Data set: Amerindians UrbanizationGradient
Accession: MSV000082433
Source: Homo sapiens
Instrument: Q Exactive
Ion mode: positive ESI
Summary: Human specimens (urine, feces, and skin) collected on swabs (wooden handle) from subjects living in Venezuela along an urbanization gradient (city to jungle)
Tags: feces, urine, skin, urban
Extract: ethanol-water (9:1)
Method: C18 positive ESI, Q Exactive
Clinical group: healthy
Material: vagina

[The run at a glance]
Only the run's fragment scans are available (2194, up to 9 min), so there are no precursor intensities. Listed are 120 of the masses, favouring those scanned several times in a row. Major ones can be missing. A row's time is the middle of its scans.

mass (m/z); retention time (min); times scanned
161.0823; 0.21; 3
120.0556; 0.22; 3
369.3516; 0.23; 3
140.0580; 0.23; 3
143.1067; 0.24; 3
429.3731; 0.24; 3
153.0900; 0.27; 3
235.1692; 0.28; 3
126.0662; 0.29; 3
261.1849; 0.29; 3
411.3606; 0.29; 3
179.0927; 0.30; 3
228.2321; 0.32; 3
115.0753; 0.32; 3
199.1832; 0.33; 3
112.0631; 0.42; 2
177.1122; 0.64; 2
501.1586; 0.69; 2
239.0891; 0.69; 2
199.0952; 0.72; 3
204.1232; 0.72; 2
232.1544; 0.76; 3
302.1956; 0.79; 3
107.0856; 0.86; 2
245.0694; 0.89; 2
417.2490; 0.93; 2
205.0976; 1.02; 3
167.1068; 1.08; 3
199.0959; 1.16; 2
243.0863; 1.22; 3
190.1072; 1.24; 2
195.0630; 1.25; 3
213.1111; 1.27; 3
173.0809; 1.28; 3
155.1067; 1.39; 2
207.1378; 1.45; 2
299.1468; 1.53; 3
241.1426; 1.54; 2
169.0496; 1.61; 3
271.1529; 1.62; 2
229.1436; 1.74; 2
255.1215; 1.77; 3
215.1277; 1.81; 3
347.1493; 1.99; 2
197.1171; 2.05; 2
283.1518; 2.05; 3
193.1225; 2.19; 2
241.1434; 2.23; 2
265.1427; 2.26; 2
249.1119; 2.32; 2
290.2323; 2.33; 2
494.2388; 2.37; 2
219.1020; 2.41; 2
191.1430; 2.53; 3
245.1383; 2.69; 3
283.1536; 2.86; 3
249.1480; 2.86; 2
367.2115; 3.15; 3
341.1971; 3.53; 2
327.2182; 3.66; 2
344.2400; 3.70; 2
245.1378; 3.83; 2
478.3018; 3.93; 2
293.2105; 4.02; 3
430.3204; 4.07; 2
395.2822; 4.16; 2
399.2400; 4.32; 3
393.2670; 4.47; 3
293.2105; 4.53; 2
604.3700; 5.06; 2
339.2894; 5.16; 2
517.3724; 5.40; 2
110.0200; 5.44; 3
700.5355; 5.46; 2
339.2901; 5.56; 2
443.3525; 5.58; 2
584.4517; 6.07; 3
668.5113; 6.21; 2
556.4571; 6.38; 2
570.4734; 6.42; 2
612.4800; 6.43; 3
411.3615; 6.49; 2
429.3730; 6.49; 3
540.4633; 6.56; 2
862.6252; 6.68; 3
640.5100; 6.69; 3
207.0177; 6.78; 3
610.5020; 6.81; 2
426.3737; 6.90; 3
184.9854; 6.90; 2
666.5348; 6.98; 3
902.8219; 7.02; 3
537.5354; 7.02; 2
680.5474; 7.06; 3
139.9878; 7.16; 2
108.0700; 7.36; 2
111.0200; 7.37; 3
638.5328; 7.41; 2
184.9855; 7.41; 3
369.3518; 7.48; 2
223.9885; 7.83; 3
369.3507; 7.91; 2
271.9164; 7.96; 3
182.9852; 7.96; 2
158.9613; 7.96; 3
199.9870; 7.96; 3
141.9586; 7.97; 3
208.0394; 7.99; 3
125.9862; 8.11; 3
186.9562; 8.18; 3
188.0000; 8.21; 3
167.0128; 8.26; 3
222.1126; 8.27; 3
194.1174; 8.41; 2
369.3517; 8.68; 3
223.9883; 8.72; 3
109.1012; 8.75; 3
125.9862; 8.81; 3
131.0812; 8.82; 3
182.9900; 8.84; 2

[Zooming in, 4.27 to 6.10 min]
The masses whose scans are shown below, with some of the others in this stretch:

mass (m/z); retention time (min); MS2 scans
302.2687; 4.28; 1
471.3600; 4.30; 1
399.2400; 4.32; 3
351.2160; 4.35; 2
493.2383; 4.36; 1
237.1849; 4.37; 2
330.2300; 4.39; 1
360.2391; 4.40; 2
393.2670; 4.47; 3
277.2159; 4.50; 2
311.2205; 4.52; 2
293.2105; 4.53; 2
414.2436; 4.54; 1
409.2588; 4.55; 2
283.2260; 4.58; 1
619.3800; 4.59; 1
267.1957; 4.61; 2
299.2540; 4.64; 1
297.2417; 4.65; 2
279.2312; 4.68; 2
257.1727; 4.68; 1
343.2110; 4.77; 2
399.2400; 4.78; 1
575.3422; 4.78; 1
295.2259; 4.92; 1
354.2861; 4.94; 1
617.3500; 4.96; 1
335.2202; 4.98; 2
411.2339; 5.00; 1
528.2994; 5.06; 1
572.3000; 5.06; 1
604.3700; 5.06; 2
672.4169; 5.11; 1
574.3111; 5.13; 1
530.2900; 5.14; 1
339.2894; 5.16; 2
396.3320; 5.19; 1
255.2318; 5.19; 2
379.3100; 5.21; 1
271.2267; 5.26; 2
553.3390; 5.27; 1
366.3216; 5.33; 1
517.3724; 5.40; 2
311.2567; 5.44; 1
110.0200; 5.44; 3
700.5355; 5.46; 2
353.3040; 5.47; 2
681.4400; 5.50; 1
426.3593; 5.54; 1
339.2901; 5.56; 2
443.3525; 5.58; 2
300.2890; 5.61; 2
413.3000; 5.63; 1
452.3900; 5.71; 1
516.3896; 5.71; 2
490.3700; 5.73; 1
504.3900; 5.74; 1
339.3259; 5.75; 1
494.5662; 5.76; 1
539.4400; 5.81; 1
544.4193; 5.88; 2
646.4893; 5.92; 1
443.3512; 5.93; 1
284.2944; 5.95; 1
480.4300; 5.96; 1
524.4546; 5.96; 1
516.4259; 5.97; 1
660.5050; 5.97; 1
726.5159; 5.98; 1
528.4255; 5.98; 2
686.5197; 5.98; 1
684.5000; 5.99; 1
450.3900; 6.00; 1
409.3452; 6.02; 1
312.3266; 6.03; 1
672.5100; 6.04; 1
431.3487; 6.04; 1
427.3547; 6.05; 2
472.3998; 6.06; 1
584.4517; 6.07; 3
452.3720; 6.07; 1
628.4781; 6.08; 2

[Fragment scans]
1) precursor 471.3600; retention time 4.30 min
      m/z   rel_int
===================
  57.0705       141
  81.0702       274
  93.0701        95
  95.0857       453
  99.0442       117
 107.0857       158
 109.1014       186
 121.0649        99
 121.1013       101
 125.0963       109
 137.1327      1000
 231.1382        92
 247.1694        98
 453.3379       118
By mass alone: 137.1327 C10H17+, 109.1014 C8H13+, 107.0857 C8H11+, 95.0857 C7H11+, 93.0701 C7H9+, 81.0702 C6H9+, 57.0705 C4H9+. Tentative formulas, best first: C27H52O4P+, score 0.35. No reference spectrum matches.

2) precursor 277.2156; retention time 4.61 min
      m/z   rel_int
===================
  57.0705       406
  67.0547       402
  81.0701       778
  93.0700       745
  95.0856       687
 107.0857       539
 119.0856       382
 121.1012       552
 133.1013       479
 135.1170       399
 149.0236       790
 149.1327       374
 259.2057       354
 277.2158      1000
Ion formula C18H29O2+; adduct and structure open. Estimated probability 1.00. Class: Fatty Acyls.
Assigned peaks:
  277.2158 C18H29O2+ precursor
  259.2057 C18H27O+
  149.1327 C11H17+
  135.1170 C10H15+
  119.0856 C9H11+
  107.0857 C8H11+
  95.0856 C7H11+
  93.0700 C7H9+
  81.0701 C6H9+
  67.0547 C5H7+
  57.0705 C4H9+

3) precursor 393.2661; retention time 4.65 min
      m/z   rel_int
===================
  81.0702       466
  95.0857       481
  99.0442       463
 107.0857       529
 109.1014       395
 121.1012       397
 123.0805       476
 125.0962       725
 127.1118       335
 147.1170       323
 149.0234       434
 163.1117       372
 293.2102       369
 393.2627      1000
Best ion formula, uncertain: C23H37O5+. Estimated probability 0.79.
Assigned peaks:
  393.2627 C23H37O5+ precursor
  293.2102 C18H29O3+
  163.1117 C11H15O+
  149.0234 C8H5O3+
  147.1170 C11H15+
  127.1118 C8H15O+
  109.1014 C8H13+
  107.0857 C8H11+
  99.0442 C5H7O2+
  95.0857 C7H11+
  81.0702 C6H9+

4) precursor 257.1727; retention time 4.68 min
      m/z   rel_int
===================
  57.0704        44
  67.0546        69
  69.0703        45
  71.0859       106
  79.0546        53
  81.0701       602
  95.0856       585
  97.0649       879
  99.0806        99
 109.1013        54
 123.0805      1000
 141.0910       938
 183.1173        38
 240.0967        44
Likely formula C14H24O4 ([M+H]+, ion C14H25O4+). Estimated probability 0.82.
Assigned peaks:
  141.0910 C8H13O2+
  109.1013 C8H13+
  99.0806 C6H11O+
  97.0649 C6H9O+
  95.0856 C7H11+
  81.0701 C6H9+
  79.0546 C6H7+
  71.0859 C5H11+
  69.0703 C5H9+
  67.0546 C5H7+
  57.0704 C4H9+

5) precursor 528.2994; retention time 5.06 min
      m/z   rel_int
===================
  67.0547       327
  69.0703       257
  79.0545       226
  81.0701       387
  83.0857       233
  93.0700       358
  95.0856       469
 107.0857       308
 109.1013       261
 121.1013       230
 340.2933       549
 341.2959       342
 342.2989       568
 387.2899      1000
By mass alone: 109.1013 C8H13+, 107.0857 C8H11+, 95.0856 C7H11+, 93.0700 C7H9+, 83.0857 C6H11+, 81.0701 C6H9+, 79.0545 C6H7+, 69.0703 C5H9+, 67.0547 C5H7+. No formula scored well. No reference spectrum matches.

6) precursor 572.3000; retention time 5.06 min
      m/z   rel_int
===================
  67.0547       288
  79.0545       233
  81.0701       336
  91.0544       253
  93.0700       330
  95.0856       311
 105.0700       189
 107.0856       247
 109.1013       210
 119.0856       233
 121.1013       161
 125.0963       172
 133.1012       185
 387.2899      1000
A weak lead: LPS 22:5, C28H46NO9P, [M+H]+. Estimated probability 0.52.
Assigned peaks:
  387.2899 C25H39O3+
  119.0856 C9H11+
  109.1013 C8H13+
  107.0856 C8H11+
  105.0700 C8H9+
  95.0856 C7H11+
  93.0700 C7H9+
  91.0544 C7H7+
  81.0701 C6H9+
  79.0545 C6H7+
  67.0547 C5H7+

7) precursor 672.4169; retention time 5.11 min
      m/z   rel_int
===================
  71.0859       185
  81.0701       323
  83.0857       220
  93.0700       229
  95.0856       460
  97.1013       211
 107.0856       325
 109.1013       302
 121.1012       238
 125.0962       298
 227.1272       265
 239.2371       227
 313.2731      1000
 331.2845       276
Likely formula C31H58O14 ([M+NH4]+, ion C31H62NO14+). Estimated probability 0.81.
Assigned peaks:
  331.2845 C19H39O4+
  313.2731 C19H37O3+
  239.2371 C16H31O+
  227.1272 C12H19O4+
  109.1013 C8H13+
  107.0856 C8H11+
  97.1013 C7H13+
  95.0856 C7H11+
  93.0700 C7H9+
  83.0857 C6H11+
  81.0701 C6H9+
  71.0859 C5H11+

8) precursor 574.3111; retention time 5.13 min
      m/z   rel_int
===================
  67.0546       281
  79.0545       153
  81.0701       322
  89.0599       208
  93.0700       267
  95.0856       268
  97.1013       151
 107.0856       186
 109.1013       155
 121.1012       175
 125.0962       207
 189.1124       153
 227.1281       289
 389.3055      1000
Ion formula C28H49NO9P+; adduct and structure open. This scan alone may not settle the call. Estimated probability 0.92.
Assigned peaks:
  389.3055 C25H41O3+
  227.1281 C12H19O4+
  189.1124 C9H17O4+
  109.1013 C8H13+
  107.0856 C8H11+
  97.1013 C7H13+
  95.0856 C7H11+
  93.0700 C7H9+
  89.0599 C4H9O2+
  81.0701 C6H9+
  79.0545 C6H7+
  67.0546 C5H7+

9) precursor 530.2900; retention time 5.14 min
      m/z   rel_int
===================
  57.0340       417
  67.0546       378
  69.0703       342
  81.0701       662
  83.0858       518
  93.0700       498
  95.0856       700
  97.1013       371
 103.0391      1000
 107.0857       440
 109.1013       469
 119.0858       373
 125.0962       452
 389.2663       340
Best ion formula, uncertain: C26H45NO8P+. This spectrum alone may not be enough to confirm it. Estimated probability 0.58.
Assigned peaks:
  119.0858 C9H11+
  109.1013 C8H13+
  107.0857 C8H11+
  103.0391 C4H7O3+
  97.1013 C7H13+
  95.0856 C7H11+
  93.0700 C7H9+
  83.0858 C6H11+
  81.0701 C6H9+
  69.0703 C5H9+
  67.0546 C5H7+
  57.0340 C3H5O+

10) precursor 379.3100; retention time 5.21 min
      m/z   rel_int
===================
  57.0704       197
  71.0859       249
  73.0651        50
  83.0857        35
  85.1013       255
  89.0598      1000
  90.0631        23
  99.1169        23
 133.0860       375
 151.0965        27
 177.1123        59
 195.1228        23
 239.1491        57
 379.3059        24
By mass alone: 89.0598 C4H9O2+, 85.1013 C6H13+, 71.0859 C5H11+, 57.0704 C4H9+. Often a marker: 89.0598 (polyethylene glycol unit); isomers are possible. No formula scored well. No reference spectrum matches.

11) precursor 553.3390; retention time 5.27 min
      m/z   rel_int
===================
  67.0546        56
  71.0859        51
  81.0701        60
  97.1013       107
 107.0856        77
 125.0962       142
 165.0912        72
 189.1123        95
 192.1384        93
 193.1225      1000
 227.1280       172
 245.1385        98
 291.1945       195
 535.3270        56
By mass alone: 107.0856 C8H11+, 97.1013 C7H13+, 81.0701 C6H9+, 71.0859 C5H11+, 67.0546 C5H7+. Tentative formulas, best first: C31H45N4O5+, score 0.20; C29H50N2O6P+, score 0.09. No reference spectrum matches.

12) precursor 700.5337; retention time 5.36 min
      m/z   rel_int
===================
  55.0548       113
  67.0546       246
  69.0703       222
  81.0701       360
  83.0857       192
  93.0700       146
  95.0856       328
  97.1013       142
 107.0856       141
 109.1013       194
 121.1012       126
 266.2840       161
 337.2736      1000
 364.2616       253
By mass alone: 109.1013 C8H13+, 107.0856 C8H11+, 97.1013 C7H13+, 95.0856 C7H11+, 93.0700 C7H9+, 83.0857 C6H11+, 81.0701 C6H9+, 69.0703 C5H9+, 67.0546 C5H7+, 55.0548 C4H7+. Tentative formulas, best first: C39H74NO9+, score 0.47. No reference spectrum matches.

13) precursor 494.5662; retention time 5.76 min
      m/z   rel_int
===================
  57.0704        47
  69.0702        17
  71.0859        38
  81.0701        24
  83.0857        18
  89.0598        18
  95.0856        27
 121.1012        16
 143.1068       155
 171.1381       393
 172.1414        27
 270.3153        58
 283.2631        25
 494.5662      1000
Best ion formula, uncertain: C34H72N+.

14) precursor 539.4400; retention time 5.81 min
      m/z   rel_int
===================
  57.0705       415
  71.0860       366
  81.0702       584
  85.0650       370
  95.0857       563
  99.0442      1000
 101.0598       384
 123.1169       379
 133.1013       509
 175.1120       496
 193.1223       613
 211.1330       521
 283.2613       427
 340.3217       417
By mass alone: 123.1169 C9H15+, 95.0857 C7H11+, 85.0650 C5H9O+, 81.0702 C6H9+, 71.0860 C5H11+, 57.0705 C4H9+. Tentative formulas, best first: C31H59N2O5+, score 0.23. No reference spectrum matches.

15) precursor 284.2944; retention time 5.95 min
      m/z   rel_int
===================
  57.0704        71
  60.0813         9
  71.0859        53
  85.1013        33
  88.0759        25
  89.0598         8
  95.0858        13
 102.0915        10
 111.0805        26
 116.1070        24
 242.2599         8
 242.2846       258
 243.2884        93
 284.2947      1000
[M+H]+ of C18H37NO; a weak lead is N-hexadecylacetamide, CCCCCCCCCCCCCCCCNC(C)=O or something close to it. Estimated probability 0.62.
Assigned peaks:
  284.2947 C18H38NO+ precursor
  242.2846 C16H36N+
  116.1070 C6H14NO+
  111.0805 C7H11O+
  95.0858 C7H11+
  88.0759 C4H10NO+
  85.1013 C6H13+
  71.0859 C5H11+
  57.0704 C4H9+

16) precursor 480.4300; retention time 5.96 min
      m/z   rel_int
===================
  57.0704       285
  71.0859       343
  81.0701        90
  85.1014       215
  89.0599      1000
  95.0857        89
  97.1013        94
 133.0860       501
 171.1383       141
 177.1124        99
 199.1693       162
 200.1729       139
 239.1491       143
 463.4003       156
By mass alone: 97.1013 C7H13+, 95.0857 C7H11+, 89.0599 C4H9O2+, 85.1014 C6H13+, 81.0701 C6H9+, 71.0859 C5H11+, 57.0704 C4H9+. Often a marker: 89.0599 (polyethylene glycol unit); isomers are possible. No formula scored well. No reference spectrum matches.

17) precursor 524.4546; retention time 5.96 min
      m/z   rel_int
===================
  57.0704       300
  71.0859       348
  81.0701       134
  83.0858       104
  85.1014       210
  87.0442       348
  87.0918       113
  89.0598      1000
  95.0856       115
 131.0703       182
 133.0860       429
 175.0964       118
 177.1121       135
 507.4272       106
Best ion formula, uncertain: C28H62NO7+. Estimated probability 0.54.
Assigned peaks:
  507.4272 C28H59O7+
  175.0964 C8H15O4+
  131.0703 C6H11O3+
  95.0856 C7H11+
  87.0442 C4H7O2+
  85.1014 C6H13+
  83.0858 C6H11+
  81.0701 C6H9+
  71.0859 C5H11+
  57.0704 C4H9+
Chance of each structure for C28H58O7 [M+NH4]+:
  CCCCCCCCCCCCCCCCOCCOCCOCCOCCOCCOCCO (0.44)
  none of these (0.56)

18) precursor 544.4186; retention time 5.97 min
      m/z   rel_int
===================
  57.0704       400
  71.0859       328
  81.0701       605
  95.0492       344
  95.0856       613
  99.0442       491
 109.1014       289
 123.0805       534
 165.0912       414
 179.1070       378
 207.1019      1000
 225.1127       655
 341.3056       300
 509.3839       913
Likely formula C30H54O7 ([M+NH4]+, ion C30H58NO7+). Estimated probability 0.83.
Assigned peaks:
  509.3839 C30H53O6+
  341.3056 C21H41O3+
  225.1127 C12H17O4+
  207.1019 C12H15O3+
  179.1070 C11H15O2+
  165.0912 C10H13O2+
  109.1014 C8H13+
  99.0442 C5H7O2+
  95.0856 C7H11+
  95.0492 C6H7O+
  81.0701 C6H9+
  71.0859 C5H11+
  57.0704 C4H9+

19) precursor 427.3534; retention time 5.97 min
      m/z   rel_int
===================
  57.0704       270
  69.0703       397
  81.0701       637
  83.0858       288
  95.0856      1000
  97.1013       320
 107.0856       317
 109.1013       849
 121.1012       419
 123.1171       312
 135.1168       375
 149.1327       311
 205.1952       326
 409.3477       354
By mass alone: 149.1327 C11H17+, 135.1168 C10H15+, 123.1171 C9H15+, 109.1013 C8H13+, 107.0856 C8H11+, 97.1013 C7H13+, 95.0856 C7H11+, 83.0858 C6H11+, 81.0701 C6H9+, 69.0703 C5H9+, 57.0704 C4H9+. No formula scored well. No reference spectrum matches.

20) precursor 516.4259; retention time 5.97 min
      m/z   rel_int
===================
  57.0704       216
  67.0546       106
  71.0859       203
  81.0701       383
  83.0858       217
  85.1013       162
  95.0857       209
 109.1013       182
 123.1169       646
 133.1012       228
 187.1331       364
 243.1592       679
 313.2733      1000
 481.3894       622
Best ion formula, uncertain: C29H58NO6+.
Assigned peaks:
  481.3894 C29H53O5+
  313.2733 C19H37O3+
  243.1592 C13H23O4+
  187.1331 C10H19O3+
  123.1169 C9H15+
  109.1013 C8H13+
  95.0857 C7H11+
  85.1013 C6H13+
  83.0858 C6H11+
  81.0701 C6H9+
  71.0859 C5H11+
  67.0546 C5H7+
  57.0704 C4H9+

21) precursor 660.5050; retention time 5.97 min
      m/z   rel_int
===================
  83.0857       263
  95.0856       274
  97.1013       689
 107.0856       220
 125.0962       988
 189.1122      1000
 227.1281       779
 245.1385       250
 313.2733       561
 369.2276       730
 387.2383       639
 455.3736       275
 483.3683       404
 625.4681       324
Best ion formula, uncertain: C36H70NO9+.
Assigned peaks:
  625.4681 C36H65O8+
  483.3683 C28H51O6+
  455.3736 C27H51O5+
  387.2383 C20H35O7+
  313.2733 C19H37O3+
  245.1385 C12H21O5+
  227.1281 C12H19O4+
  189.1122 C9H17O4+
  107.0856 C8H11+
  97.1013 C7H13+
  95.0856 C7H11+
  83.0857 C6H11+

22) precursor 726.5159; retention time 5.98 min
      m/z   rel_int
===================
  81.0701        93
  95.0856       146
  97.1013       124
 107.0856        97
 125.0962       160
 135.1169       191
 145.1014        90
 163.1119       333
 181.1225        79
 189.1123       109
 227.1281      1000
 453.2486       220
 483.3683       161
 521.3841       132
Likely formula C40H68O10 ([M+NH4]+, ion C40H72NO10+). Estimated probability 0.81.
Assigned peaks:
  521.3841 C31H53O6+
  483.3683 C28H51O6+
  453.2486 C24H37O8+
  227.1281 C12H19O4+
  189.1123 C9H17O4+
  181.1225 C11H17O2+
  163.1119 C11H15O+
  145.1014 C11H13+
  135.1169 C10H15+
  107.0856 C8H11+
  97.1013 C7H13+
  95.0856 C7H11+
  81.0701 C6H9+

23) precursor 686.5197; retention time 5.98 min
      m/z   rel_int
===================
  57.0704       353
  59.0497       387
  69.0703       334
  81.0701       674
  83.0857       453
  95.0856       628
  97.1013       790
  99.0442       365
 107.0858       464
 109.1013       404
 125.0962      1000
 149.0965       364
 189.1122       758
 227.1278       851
Best ion formula, uncertain: C38H72NO9+.
Assigned peaks:
  227.1278 C12H19O4+
  189.1122 C9H17O4+
  149.0965 C10H13O+
  109.1013 C8H13+
  107.0858 C8H11+
  99.0442 C5H7O2+
  97.1013 C7H13+
  95.0856 C7H11+
  83.0857 C6H11+
  81.0701 C6H9+
  69.0703 C5H9+
  59.0497 C3H7O+
  57.0704 C4H9+

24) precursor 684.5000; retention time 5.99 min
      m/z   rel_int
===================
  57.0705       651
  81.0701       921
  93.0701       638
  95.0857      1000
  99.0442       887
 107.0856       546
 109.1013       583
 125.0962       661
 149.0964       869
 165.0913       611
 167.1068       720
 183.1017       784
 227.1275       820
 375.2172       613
By mass alone: 149.0964 C10H13O+, 109.1013 C8H13+, 107.0856 C8H11+, 95.0857 C7H11+, 93.0701 C7H9+, 81.0701 C6H9+, 57.0705 C4H9+. Tentative formulas, best first: C45H66NO4+, score 0.18. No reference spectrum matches.

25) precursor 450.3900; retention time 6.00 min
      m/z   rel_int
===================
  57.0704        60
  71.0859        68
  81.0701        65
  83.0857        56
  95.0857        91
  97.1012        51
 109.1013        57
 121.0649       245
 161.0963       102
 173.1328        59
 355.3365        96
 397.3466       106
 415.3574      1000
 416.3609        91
By mass alone: 173.1328 C13H17+, 109.1013 C8H13+, 97.1012 C7H13+, 95.0857 C7H11+, 83.0857 C6H11+, 81.0701 C6H9+, 71.0859 C5H11+, 57.0704 C4H9+. No formula scored well. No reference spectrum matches.

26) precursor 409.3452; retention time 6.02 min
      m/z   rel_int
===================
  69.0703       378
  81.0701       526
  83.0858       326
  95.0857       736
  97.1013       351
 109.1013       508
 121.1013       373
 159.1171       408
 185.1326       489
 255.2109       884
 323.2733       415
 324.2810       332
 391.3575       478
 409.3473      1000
Best ion formula, uncertain: C29H45O+. This scan alone may not settle the call. Estimated probability 0.73.
Assigned peaks:
  409.3473 C29H45O+ precursor
  324.2810 C24H36+•
  323.2733 C24H35+
  255.2109 C19H27+
  185.1326 C14H17+
  159.1171 C12H15+
  109.1013 C8H13+
  97.1013 C7H13+
  95.0857 C7H11+
  83.0858 C6H11+
  81.0701 C6H9+
  69.0703 C5H9+

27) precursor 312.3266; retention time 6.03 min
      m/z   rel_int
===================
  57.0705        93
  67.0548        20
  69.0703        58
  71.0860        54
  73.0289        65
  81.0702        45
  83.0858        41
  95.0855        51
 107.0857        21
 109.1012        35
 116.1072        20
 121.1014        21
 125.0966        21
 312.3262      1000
Likely formula C20H41NO ([M+H]+, ion C20H42NO+). Estimated probability 0.83.
Assigned peaks:
  312.3262 C20H42NO+ precursor
  116.1072 C6H14NO+
  109.1012 C8H13+
  107.0857 C8H11+
  95.0855 C7H11+
  83.0858 C6H11+
  81.0702 C6H9+
  71.0860 C5H11+
  69.0703 C5H9+
  67.0548 C5H7+
  57.0705 C4H9+

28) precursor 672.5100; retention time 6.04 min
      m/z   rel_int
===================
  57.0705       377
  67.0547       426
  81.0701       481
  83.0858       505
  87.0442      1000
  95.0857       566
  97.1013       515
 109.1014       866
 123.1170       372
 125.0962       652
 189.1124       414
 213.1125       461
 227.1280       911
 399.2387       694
By mass alone: 123.1170 C9H15+, 109.1014 C8H13+, 97.1013 C7H13+, 95.0857 C7H11+, 87.0442 C4H7O2+, 83.0858 C6H11+, 81.0701 C6H9+, 67.0547 C5H7+, 57.0705 C4H9+. No formula scored well. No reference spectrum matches.

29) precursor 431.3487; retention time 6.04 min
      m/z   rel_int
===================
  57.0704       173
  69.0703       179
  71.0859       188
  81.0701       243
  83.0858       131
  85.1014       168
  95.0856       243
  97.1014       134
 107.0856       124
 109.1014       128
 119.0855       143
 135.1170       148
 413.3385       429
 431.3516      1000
Ion formula C28H47O3+; adduct and structure open. Estimated probability 0.99. Class: Steroids and steroid derivatives.
Assigned peaks:
  431.3516 C28H47O3+ precursor
  135.1170 C10H15+
  119.0855 C9H11+
  109.1014 C8H13+
  107.0856 C8H11+
  97.1014 C7H13+
  95.0856 C7H11+
  85.1014 C6H13+
  83.0858 C6H11+
  81.0701 C6H9+
  71.0859 C5H11+
  69.0703 C5H9+
  57.0704 C4H9+

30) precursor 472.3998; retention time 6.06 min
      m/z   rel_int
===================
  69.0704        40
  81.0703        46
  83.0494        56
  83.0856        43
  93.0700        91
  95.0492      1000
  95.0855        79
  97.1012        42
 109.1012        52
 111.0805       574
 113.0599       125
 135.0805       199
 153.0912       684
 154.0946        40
Best ion formula, uncertain: C27H54NO5+. This scan alone may not settle the call. Estimated probability 0.68.
Assigned peaks:
  153.0912 C9H13O2+
  135.0805 C9H11O+
  113.0599 C6H9O2+
  111.0805 C7H11O+
  109.1012 C8H13+
  97.1012 C7H13+
  95.0855 C7H11+
  95.0492 C6H7O+
  93.0700 C7H9+
  83.0856 C6H11+
  83.0494 C5H7O+
  81.0703 C6H9+
  69.0704 C5H9+

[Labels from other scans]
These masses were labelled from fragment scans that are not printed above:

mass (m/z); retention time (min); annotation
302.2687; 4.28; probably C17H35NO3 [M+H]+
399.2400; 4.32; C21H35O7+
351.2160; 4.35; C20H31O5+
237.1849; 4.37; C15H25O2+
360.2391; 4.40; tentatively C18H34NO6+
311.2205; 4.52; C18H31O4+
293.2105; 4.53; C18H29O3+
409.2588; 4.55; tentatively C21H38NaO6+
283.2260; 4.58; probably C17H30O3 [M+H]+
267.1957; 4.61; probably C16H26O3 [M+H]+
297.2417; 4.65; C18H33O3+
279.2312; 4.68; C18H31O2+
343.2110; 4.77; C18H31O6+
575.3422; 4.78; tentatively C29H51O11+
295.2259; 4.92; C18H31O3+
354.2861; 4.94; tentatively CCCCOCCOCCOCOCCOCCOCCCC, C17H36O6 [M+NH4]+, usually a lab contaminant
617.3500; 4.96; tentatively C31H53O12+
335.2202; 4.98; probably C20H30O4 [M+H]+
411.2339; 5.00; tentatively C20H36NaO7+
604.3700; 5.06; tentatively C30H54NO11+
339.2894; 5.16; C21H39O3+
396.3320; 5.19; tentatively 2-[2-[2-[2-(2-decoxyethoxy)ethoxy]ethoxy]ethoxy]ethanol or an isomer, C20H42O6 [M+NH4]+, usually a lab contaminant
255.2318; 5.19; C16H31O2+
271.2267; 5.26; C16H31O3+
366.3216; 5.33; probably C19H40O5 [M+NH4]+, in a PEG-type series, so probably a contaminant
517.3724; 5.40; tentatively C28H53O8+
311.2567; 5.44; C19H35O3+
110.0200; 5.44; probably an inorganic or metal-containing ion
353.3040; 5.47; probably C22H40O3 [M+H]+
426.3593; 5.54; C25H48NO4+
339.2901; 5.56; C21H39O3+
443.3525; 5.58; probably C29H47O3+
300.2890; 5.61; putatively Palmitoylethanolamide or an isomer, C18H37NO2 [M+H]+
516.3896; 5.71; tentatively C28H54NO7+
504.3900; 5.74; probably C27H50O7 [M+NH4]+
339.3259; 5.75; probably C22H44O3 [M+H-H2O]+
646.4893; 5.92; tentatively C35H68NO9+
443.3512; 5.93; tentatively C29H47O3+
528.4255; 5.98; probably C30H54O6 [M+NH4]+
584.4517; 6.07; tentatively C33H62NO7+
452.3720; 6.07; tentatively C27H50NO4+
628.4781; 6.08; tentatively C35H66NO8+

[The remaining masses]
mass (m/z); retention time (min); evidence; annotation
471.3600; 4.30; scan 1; unknown
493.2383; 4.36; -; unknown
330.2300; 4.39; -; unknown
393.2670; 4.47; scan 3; tentatively C23H37O5+
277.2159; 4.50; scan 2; C18H29O2+
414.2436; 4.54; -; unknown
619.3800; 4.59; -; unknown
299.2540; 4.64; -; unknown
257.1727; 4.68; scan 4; probably C14H24O4 [M+H]+
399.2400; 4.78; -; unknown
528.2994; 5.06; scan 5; unknown
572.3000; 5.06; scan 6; tentatively LPS 22:5, C28H46NO9P [M+H]+
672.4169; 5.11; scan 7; probably C31H58O14 [M+NH4]+
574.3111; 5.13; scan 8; probably C28H49NO9P+
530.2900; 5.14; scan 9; tentatively C26H45NO8P+
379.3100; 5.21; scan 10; unknown
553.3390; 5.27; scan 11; unknown
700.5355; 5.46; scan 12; unknown
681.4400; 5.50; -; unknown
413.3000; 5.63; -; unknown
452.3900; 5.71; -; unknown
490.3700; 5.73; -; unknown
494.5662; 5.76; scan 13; tentatively C34H72N+
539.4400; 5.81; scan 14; unknown
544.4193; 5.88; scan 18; probably C30H54O7 [M+NH4]+
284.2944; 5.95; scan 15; tentatively N-hexadecylacetamide or an isomer, C18H37NO [M+H]+
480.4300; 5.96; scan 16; unknown
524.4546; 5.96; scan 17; tentatively C28H62NO7+
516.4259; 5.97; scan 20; tentatively C29H58NO6+
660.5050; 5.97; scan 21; tentatively C36H70NO9+
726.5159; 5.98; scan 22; probably C40H68O10 [M+NH4]+
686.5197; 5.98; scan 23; tentatively C38H72NO9+
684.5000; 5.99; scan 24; unknown
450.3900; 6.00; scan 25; unknown
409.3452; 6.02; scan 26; tentatively C29H45O+
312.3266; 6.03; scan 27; probably C20H41NO [M+H]+
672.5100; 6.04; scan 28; unknown
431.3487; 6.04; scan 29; C28H47O3+
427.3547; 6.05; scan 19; unknown
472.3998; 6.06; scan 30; tentatively C27H54NO5+